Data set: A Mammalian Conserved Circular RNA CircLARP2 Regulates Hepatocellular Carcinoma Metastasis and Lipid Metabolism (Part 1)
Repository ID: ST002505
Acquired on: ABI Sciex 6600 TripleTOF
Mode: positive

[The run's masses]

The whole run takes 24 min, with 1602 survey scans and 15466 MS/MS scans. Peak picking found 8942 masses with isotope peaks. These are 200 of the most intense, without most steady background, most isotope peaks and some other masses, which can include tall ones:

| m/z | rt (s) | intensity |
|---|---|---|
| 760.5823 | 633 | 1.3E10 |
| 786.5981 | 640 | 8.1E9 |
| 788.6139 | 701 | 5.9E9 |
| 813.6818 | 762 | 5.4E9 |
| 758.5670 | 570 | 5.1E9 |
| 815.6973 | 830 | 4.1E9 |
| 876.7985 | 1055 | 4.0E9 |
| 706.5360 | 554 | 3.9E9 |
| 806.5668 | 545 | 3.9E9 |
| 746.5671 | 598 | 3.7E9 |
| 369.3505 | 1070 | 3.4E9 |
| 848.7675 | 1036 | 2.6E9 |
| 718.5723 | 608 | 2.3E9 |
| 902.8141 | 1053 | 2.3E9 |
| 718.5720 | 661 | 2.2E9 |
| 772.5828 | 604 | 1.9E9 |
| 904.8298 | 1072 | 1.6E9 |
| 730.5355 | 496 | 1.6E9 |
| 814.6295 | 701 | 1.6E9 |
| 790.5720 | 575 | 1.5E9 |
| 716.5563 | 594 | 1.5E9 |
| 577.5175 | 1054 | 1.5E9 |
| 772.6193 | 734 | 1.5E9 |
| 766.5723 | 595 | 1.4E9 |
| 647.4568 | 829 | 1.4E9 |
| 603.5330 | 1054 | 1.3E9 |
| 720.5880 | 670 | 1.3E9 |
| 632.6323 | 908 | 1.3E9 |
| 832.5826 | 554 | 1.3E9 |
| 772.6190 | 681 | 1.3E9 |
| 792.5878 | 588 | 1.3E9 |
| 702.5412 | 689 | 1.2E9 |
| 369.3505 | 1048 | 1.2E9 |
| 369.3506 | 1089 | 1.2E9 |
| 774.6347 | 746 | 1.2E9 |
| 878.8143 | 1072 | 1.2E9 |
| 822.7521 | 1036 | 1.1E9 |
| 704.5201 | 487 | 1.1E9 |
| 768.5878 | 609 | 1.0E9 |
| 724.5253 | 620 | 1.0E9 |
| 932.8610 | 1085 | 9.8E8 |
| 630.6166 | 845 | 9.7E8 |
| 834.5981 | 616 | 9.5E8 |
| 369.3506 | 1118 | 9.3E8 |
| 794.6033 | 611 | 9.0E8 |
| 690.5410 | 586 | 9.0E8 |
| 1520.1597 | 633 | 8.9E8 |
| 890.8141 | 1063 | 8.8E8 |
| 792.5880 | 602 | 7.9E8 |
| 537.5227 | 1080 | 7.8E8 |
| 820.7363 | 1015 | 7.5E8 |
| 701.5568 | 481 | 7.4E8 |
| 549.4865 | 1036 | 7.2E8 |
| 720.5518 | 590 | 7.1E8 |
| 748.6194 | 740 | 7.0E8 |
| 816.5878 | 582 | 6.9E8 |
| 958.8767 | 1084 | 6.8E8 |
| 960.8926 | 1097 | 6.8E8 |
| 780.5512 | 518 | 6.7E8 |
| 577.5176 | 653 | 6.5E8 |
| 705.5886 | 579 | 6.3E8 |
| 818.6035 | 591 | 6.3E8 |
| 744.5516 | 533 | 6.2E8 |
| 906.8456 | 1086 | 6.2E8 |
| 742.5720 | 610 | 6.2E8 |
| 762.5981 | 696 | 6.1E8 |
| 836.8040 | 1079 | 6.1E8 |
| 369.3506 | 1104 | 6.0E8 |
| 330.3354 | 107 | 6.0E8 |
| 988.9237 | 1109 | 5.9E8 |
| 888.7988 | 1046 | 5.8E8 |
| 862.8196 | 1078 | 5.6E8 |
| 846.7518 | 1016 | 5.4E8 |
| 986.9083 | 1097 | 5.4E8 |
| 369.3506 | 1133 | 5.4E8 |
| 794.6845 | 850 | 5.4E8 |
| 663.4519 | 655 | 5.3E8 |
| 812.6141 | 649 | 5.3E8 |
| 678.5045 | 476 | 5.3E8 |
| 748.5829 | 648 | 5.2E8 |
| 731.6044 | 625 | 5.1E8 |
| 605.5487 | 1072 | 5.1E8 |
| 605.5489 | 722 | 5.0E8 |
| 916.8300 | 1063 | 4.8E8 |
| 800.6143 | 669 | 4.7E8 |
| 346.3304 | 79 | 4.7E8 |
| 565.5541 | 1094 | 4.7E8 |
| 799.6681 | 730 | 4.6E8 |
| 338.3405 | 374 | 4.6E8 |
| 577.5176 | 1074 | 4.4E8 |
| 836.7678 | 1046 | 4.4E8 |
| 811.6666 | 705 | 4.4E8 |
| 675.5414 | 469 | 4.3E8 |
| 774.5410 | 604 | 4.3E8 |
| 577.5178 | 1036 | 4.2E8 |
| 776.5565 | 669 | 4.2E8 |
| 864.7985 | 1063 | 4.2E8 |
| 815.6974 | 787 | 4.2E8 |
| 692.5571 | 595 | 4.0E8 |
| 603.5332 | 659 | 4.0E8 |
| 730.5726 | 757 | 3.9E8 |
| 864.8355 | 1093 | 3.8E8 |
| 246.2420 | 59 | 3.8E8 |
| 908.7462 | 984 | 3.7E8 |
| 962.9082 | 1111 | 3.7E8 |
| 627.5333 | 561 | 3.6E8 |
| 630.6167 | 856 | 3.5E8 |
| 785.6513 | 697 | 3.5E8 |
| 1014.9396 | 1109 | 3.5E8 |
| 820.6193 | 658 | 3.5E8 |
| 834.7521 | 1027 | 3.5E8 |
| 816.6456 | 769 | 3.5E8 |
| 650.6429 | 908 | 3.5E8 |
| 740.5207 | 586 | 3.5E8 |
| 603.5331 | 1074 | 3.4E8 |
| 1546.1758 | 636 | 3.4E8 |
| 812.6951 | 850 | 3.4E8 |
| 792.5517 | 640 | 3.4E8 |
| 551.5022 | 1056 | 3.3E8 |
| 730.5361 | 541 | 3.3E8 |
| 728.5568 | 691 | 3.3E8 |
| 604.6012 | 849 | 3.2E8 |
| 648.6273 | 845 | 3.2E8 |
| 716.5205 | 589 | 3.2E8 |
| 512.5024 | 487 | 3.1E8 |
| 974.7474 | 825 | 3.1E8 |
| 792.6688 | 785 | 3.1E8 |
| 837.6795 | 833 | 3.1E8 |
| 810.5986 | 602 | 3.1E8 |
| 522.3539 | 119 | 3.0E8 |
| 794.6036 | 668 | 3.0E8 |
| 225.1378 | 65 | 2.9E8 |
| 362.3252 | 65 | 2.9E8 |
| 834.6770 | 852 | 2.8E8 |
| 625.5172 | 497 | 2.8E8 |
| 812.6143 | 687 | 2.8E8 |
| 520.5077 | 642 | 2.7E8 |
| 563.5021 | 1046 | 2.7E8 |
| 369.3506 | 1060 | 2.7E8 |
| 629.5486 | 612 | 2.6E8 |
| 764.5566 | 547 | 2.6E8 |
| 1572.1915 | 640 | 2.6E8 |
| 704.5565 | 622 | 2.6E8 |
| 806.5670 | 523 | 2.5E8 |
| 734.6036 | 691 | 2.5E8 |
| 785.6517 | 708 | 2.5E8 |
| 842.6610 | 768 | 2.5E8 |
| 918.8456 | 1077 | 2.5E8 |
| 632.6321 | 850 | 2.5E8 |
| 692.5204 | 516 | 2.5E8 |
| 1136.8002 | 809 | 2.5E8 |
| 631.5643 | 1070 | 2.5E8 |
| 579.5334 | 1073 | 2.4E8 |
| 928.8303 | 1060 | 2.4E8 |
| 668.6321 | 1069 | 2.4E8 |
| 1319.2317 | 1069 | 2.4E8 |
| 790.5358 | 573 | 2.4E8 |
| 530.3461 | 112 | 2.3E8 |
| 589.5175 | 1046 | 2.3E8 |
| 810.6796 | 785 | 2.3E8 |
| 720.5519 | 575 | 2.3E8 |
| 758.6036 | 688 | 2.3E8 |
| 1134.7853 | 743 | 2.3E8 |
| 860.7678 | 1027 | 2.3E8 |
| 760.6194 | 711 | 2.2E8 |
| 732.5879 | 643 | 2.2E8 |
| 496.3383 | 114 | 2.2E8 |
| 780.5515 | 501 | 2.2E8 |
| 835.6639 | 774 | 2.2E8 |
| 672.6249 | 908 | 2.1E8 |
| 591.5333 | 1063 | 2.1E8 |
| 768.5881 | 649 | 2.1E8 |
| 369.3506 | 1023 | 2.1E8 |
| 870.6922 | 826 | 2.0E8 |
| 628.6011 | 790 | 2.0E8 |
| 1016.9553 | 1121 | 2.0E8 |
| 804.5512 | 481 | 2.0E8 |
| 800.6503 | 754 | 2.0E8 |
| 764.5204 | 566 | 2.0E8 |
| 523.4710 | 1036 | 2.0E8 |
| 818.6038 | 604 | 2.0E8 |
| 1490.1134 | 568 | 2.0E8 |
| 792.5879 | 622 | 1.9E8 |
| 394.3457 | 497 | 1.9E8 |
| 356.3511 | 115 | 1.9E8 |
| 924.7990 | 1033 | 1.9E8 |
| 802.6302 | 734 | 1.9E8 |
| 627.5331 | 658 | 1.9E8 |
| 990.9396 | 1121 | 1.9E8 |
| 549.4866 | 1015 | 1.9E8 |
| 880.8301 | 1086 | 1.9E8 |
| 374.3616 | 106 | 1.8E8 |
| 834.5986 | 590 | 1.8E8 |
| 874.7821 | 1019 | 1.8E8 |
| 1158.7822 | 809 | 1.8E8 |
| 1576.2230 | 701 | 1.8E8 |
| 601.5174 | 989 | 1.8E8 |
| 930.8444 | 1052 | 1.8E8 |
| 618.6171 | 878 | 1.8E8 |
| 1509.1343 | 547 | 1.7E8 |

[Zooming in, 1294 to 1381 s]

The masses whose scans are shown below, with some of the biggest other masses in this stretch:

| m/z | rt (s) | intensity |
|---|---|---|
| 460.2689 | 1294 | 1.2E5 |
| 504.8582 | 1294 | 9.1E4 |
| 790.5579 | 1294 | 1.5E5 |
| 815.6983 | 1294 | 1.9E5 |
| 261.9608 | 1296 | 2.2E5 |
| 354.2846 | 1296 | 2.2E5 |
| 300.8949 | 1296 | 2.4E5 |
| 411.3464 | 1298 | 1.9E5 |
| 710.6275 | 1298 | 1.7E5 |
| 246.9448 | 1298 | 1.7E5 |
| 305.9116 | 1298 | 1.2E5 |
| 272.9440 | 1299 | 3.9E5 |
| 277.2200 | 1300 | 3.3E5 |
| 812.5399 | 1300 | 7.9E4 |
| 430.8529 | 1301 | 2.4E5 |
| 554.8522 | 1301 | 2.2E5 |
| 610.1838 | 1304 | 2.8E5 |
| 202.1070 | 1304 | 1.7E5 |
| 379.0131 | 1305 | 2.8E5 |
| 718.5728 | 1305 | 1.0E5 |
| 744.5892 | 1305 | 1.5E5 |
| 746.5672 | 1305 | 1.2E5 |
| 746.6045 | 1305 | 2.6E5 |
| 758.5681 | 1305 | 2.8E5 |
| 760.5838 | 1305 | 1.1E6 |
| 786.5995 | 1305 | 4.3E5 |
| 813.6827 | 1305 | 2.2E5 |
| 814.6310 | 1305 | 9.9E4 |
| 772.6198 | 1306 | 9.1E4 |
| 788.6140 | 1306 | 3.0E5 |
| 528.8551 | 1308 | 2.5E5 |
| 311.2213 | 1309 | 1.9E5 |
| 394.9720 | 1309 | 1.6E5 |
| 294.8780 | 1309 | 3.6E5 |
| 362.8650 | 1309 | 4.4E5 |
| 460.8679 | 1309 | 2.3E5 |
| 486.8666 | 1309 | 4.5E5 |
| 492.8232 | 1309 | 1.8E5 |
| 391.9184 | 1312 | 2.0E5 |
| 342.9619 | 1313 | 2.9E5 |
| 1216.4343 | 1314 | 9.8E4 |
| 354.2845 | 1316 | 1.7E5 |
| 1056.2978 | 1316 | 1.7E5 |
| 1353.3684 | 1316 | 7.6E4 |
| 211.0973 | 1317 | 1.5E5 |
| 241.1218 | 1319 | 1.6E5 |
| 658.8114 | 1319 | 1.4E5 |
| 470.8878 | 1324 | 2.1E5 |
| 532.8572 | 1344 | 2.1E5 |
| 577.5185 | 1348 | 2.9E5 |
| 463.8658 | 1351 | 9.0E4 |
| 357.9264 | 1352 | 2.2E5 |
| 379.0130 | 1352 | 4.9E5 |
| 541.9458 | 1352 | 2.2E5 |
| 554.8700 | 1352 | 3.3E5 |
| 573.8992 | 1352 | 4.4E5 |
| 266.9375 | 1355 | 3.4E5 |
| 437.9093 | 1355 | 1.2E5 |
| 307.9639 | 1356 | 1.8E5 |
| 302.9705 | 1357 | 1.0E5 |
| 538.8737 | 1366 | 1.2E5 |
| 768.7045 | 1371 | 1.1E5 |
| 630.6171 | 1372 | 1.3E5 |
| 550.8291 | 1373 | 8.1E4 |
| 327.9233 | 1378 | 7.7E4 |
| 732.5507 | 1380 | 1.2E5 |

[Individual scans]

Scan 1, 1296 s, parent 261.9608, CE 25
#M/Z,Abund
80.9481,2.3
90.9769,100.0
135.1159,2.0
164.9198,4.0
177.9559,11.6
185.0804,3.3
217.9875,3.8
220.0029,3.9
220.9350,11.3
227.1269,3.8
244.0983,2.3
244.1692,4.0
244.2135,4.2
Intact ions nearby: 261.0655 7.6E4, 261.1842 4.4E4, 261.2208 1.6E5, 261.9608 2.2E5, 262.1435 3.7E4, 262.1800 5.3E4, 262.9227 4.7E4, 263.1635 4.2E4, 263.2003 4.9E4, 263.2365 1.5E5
Likely inorganic or metal-containing ion.

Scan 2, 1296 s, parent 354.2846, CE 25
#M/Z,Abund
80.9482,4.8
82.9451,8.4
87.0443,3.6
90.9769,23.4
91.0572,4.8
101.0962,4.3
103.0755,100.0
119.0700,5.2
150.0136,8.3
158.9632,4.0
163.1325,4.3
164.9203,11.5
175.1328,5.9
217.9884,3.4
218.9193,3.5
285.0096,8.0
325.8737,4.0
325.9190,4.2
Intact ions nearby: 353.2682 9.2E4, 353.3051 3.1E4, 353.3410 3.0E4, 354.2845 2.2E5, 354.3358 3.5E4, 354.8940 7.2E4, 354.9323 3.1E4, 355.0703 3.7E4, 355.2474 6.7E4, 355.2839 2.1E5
Tentative composition C17H40NO6+.
Peak assignments: 101.0962: C6H13O+ | 103.0755: C5H11O2+ | 119.0700: C5H11O3+ | 163.1325: C8H19O3+ | 175.1328: C9H19O3+
Candidates for C17H36O6 [M+NH4]+, with the chance of each: CCCCOCCOCCOCOCCOCCOCCCC (0.33) | none of these (0.67)

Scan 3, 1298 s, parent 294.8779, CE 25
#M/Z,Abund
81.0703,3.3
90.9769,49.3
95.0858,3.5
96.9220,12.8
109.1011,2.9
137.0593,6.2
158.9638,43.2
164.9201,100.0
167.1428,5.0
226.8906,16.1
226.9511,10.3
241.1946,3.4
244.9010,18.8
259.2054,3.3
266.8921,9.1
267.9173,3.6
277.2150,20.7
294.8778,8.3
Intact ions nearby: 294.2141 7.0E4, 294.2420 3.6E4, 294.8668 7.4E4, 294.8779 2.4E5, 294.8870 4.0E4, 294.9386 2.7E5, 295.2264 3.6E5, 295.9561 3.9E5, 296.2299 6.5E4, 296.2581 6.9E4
Likely inorganic or metal-containing ion. The spectrum may be mixed.

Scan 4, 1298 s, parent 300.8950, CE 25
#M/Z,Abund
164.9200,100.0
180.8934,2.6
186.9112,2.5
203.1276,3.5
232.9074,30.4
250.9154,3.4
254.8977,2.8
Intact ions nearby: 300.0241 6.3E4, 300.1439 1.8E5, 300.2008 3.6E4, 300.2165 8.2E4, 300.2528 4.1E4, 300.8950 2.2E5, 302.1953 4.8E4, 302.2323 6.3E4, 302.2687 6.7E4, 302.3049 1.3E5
Likely inorganic or metal-containing ion.

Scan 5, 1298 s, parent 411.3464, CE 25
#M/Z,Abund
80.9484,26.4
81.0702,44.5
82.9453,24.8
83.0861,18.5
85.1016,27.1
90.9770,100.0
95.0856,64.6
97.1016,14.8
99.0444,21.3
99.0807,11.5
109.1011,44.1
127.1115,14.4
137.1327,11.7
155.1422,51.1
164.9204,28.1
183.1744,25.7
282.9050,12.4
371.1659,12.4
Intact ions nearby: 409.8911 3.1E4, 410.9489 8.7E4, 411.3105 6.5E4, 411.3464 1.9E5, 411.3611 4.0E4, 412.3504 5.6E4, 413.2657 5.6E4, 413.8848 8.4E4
Low-mass fragments fit 137.1327 C10H17+, 127.1115 C8H15O+, 109.1011 C8H13+, 99.0807 C6H11O+, 99.0444 C5H7O2+, 97.1016 C7H13+, 95.0856 C7H11+, 85.1016 C6H13+, 83.0861 C6H11+, 81.0702 C6H9+. No confident formula. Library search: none.

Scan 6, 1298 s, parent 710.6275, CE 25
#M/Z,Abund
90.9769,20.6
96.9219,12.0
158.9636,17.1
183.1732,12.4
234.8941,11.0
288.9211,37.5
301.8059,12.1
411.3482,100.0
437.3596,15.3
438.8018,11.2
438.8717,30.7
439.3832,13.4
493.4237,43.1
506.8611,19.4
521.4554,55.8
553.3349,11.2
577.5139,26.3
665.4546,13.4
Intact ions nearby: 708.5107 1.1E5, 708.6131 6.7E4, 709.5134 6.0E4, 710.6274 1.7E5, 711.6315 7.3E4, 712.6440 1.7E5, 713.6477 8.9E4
[M+NH4]+ of TG 40:1, C43H80O6 (rule-based lipid annotation).
Peak assignments: 411.3482: C25H47O4+ | 493.4237: C31H57O4+ | 521.4554: C33H61O4+

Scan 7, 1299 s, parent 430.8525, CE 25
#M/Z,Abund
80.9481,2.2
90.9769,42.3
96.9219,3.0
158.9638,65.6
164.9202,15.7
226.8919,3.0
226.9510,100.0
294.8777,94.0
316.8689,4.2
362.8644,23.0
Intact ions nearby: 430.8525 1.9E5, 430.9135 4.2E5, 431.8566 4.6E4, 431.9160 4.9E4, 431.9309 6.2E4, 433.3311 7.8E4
Likely inorganic or metal-containing ion. The spectrum may be mixed.

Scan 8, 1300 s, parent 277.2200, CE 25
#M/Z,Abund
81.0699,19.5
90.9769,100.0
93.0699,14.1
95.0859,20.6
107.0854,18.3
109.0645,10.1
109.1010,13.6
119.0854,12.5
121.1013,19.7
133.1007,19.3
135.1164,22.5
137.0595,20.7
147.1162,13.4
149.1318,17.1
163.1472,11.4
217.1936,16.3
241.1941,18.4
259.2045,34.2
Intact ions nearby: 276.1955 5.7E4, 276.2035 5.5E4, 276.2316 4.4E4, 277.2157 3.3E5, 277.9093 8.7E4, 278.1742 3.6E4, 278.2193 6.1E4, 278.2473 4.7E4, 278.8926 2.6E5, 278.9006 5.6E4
No confident formula. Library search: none.

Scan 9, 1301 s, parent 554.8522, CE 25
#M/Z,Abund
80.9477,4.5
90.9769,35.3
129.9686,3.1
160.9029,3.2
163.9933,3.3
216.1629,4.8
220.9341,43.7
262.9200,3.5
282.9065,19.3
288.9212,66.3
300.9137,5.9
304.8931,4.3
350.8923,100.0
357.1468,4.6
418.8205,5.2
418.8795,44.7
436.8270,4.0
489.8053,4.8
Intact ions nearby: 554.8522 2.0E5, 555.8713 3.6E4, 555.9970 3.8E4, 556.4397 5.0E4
Likely inorganic or metal-containing ion.

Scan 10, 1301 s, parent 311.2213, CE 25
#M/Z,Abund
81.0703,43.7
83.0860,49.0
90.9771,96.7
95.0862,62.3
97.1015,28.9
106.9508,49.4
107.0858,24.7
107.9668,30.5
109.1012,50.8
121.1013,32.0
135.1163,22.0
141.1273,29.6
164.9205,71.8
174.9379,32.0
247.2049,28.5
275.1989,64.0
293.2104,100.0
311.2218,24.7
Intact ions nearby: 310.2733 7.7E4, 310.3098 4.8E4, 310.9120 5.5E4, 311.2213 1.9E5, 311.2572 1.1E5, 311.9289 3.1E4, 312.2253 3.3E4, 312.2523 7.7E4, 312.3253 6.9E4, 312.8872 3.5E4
Composition C18H31O4+; not identified further.
Peak assignments: 81.0703: C6H9+ | 83.0860: C6H11+ | 95.0862: C7H11+ | 97.1015: C7H13+ | 107.0858: C8H11+ | 109.1012: C8H13+ | 121.1013: C9H13+ | 135.1163: C10H15+ | 141.1273: C9H17O+ | 247.2049: C17H27O+ (CH2O2 + H2O lost) | 293.2104: C18H29O3+ (H2O lost) | 311.2218: C18H31O4+ precursor

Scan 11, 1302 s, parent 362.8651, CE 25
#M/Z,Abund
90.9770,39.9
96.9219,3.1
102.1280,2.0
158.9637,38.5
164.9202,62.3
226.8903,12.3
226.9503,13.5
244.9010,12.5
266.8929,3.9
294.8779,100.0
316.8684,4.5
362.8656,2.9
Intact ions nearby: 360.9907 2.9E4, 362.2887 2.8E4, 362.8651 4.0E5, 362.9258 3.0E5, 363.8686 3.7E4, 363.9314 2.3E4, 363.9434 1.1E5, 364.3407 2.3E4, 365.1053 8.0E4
Likely inorganic or metal-containing ion.

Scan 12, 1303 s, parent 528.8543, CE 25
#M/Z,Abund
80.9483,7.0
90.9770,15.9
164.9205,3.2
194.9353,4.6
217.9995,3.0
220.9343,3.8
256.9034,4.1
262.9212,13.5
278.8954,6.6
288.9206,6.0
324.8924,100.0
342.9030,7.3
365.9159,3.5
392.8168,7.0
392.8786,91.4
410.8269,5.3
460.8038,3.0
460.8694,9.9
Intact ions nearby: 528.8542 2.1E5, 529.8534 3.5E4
Likely inorganic or metal-containing ion.

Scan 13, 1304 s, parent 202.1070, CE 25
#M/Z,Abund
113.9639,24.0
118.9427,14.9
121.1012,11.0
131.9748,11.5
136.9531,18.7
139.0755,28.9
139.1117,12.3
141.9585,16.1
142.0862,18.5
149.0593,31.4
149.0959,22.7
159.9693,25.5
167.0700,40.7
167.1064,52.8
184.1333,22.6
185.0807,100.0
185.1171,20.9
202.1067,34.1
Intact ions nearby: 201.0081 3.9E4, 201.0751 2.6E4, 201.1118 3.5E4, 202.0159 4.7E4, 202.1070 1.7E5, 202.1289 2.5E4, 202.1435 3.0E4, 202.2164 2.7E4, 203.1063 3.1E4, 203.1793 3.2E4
Composition C9H16NO4+; not identified further.

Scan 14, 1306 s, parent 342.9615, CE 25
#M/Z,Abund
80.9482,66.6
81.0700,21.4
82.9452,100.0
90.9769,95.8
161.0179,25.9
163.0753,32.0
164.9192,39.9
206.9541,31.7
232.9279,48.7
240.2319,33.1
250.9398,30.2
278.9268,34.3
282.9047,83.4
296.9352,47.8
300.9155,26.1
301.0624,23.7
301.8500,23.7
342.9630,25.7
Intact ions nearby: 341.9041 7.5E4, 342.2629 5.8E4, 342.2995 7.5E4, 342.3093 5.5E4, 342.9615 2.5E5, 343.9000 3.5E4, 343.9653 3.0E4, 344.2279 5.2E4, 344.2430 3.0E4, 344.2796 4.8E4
Likely inorganic or metal-containing ion.

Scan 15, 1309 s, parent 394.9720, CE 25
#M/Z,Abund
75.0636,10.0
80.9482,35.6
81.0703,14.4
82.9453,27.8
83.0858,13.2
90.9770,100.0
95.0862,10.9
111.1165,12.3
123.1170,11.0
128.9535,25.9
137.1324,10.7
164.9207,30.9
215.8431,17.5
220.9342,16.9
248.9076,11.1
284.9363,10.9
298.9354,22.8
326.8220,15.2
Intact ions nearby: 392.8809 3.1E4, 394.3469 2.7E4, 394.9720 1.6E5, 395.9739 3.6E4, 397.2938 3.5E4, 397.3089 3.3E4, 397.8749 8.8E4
Likely inorganic or metal-containing ion.

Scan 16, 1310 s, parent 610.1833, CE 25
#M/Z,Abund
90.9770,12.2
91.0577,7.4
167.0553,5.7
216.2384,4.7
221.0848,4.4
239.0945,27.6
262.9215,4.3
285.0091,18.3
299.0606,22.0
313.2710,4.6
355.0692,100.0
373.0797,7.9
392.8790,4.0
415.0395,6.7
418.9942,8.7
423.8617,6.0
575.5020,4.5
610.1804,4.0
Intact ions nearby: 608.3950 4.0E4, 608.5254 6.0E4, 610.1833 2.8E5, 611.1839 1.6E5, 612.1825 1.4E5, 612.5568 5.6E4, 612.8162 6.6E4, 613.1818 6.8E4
Likely siloxane background ion.

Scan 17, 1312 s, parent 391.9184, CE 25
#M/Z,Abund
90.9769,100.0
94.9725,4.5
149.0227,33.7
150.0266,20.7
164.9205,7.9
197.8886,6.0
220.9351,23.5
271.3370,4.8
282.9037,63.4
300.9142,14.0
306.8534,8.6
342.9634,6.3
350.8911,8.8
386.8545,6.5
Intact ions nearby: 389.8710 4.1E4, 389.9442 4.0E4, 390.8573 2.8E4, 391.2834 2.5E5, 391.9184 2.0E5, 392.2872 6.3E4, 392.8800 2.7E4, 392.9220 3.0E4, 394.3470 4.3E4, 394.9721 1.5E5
Likely inorganic or metal-containing ion.

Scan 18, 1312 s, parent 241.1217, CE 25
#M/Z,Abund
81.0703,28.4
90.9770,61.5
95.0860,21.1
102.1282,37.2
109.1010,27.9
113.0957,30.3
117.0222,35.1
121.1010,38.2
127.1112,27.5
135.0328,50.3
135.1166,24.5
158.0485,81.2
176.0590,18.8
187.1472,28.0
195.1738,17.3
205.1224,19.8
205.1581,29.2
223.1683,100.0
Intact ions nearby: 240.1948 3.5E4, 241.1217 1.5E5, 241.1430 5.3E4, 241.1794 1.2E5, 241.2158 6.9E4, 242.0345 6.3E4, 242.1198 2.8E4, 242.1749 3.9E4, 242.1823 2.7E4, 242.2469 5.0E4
Low-mass fragments fit 135.1166 C10H15+, 121.1010 C9H13+, 109.1010 C8H13+, 102.1282 C6H16N+, 95.0860 C7H11+, 81.0703 C6H9+. No confident formula. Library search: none. The spectrum may be mixed.

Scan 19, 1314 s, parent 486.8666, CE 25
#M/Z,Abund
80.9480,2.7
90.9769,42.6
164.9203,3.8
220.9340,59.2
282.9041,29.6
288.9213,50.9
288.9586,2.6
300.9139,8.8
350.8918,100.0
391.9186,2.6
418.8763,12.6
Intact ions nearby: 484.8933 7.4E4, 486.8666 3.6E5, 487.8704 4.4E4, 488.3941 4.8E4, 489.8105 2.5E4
Likely inorganic or metal-containing ion.

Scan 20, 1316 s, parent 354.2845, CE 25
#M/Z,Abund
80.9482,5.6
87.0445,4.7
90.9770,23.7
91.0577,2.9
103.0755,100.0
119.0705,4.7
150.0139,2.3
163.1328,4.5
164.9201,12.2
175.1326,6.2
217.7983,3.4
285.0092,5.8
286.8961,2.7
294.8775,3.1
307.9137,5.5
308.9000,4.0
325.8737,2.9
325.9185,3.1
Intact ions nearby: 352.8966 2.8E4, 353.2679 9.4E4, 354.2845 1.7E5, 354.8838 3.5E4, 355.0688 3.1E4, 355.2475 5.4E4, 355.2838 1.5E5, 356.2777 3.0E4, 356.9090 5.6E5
Tentative composition C17H40NO6+.
Peak assignments: 87.0445: C4H7O2+ | 103.0755: C5H11O2+ | 119.0705: C5H11O3+ | 163.1328: C8H19O3+ | 175.1326: C9H19O3+
Candidates for C17H36O6 [M+NH4]+, with the chance of each: CCCCOCCOCCOCOCCOCCOCCCC (0.33) | none of these (0.67)

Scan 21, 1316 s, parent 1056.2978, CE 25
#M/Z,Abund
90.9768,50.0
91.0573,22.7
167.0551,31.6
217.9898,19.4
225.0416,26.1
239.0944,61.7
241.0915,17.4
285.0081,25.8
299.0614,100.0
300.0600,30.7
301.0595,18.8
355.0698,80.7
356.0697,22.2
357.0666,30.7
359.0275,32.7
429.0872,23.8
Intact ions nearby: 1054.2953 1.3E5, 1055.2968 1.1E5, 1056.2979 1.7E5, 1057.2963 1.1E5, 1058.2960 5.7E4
Likely siloxane background ion.

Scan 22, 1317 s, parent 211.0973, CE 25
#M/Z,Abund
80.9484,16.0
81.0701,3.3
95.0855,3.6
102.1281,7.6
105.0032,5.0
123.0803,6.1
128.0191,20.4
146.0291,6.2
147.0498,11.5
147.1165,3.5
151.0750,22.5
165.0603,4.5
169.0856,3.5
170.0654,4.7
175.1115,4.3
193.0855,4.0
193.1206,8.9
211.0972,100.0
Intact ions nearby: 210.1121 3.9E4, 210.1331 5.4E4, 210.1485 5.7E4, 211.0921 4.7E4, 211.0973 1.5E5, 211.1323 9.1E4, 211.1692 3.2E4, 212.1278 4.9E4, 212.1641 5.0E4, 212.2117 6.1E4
Tentative composition C11H15O4+. The spectrum may be mixed.

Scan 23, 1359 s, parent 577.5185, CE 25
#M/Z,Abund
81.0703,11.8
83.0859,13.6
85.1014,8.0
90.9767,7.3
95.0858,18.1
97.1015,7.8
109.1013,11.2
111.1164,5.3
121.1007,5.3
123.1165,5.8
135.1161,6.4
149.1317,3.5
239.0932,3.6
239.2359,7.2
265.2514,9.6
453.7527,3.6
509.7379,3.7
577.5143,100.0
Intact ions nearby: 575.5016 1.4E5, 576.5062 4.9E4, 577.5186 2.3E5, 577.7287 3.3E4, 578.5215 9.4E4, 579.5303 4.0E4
Low-mass fragments fit 123.1165 C9H15+, 111.1164 C8H15+, 109.1013 C8H13+, 97.1015 C7H13+, 95.0858 C7H11+, 85.1014 C6H13+, 83.0859 C6H11+, 81.0703 C6H9+. No confident formula. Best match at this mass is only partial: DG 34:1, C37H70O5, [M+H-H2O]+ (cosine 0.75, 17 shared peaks).

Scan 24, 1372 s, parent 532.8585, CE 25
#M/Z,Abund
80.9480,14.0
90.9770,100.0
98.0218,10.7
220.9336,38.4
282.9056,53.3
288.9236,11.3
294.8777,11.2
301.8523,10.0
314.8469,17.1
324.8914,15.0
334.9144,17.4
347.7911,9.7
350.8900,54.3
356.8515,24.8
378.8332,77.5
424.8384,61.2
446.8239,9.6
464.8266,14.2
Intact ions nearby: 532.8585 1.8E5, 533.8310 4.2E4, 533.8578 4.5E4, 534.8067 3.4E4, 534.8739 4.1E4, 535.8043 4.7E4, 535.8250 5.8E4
Likely inorganic or metal-containing ion.

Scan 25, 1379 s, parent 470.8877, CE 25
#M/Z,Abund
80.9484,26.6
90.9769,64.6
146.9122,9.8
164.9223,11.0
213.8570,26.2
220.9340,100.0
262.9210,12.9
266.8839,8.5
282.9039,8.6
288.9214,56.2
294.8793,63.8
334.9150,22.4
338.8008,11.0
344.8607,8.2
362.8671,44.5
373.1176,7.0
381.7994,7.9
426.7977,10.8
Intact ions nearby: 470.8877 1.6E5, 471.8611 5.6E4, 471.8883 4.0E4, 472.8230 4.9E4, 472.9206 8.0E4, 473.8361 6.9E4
Likely inorganic or metal-containing ion.

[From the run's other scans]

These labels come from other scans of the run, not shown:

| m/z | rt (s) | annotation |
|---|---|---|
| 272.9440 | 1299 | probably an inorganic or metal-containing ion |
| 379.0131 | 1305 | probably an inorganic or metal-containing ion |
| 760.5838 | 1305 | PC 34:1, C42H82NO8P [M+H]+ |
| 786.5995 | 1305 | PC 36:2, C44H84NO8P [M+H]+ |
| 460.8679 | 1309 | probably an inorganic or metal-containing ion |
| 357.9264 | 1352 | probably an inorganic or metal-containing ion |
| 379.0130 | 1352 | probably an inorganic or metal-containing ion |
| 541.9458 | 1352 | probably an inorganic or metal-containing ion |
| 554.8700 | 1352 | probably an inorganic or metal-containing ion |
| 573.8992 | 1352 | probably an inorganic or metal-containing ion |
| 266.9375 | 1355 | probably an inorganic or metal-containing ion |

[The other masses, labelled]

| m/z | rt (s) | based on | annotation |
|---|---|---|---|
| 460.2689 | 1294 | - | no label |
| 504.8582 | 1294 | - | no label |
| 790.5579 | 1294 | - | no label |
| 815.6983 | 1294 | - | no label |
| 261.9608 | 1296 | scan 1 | probably an inorganic or metal-containing ion |
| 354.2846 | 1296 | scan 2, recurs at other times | tentatively C17H40NO6+ (perhaps background, or a peak's tail) |
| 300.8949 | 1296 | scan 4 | probably an inorganic or metal-containing ion |
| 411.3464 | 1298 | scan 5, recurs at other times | no label (perhaps background, or a peak's tail) |
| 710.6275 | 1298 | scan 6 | TG 40:1, C43H80O6 [M+NH4]+ |
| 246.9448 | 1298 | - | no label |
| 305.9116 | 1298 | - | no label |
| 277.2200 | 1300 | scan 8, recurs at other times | no label (perhaps background, or a peak's tail) |
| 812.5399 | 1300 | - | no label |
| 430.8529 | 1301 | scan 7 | probably an inorganic or metal-containing ion |
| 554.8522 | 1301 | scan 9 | probably an inorganic or metal-containing ion |
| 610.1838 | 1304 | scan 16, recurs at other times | probably a siloxane background ion (perhaps background, or a peak's tail) |
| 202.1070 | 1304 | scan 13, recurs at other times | probably C9H16NO4+ (perhaps background, or a peak's tail) |
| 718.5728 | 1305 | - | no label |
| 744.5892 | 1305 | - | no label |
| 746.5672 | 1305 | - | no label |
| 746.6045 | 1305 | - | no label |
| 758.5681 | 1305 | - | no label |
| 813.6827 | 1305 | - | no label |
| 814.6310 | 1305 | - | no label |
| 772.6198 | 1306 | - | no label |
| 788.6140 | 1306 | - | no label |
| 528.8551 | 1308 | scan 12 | probably an inorganic or metal-containing ion |
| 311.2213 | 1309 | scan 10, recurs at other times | C18H31O4+ (perhaps background, or a peak's tail) |
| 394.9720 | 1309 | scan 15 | probably an inorganic or metal-containing ion |
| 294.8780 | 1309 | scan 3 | probably an inorganic or metal-containing ion |
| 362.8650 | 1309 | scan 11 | probably an inorganic or metal-containing ion |
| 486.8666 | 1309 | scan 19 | probably an inorganic or metal-containing ion |
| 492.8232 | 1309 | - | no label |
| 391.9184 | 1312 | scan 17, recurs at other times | probably an inorganic or metal-containing ion (perhaps background, or a peak's tail) |
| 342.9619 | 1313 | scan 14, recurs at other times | probably an inorganic or metal-containing ion (perhaps background, or a peak's tail) |
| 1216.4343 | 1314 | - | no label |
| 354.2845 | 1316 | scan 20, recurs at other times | tentatively C17H40NO6+ (perhaps background, or a peak's tail) |
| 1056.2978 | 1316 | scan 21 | probably a siloxane background ion |
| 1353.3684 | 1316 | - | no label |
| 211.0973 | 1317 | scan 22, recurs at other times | tentatively C11H15O4+ (the spectrum may be mixed) (perhaps background, or a peak's tail) |
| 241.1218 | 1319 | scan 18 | no label |
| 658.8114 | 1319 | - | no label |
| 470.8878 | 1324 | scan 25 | probably an inorganic or metal-containing ion |
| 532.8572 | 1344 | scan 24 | probably an inorganic or metal-containing ion |
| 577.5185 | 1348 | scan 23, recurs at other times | no label (perhaps background, or a peak's tail) |
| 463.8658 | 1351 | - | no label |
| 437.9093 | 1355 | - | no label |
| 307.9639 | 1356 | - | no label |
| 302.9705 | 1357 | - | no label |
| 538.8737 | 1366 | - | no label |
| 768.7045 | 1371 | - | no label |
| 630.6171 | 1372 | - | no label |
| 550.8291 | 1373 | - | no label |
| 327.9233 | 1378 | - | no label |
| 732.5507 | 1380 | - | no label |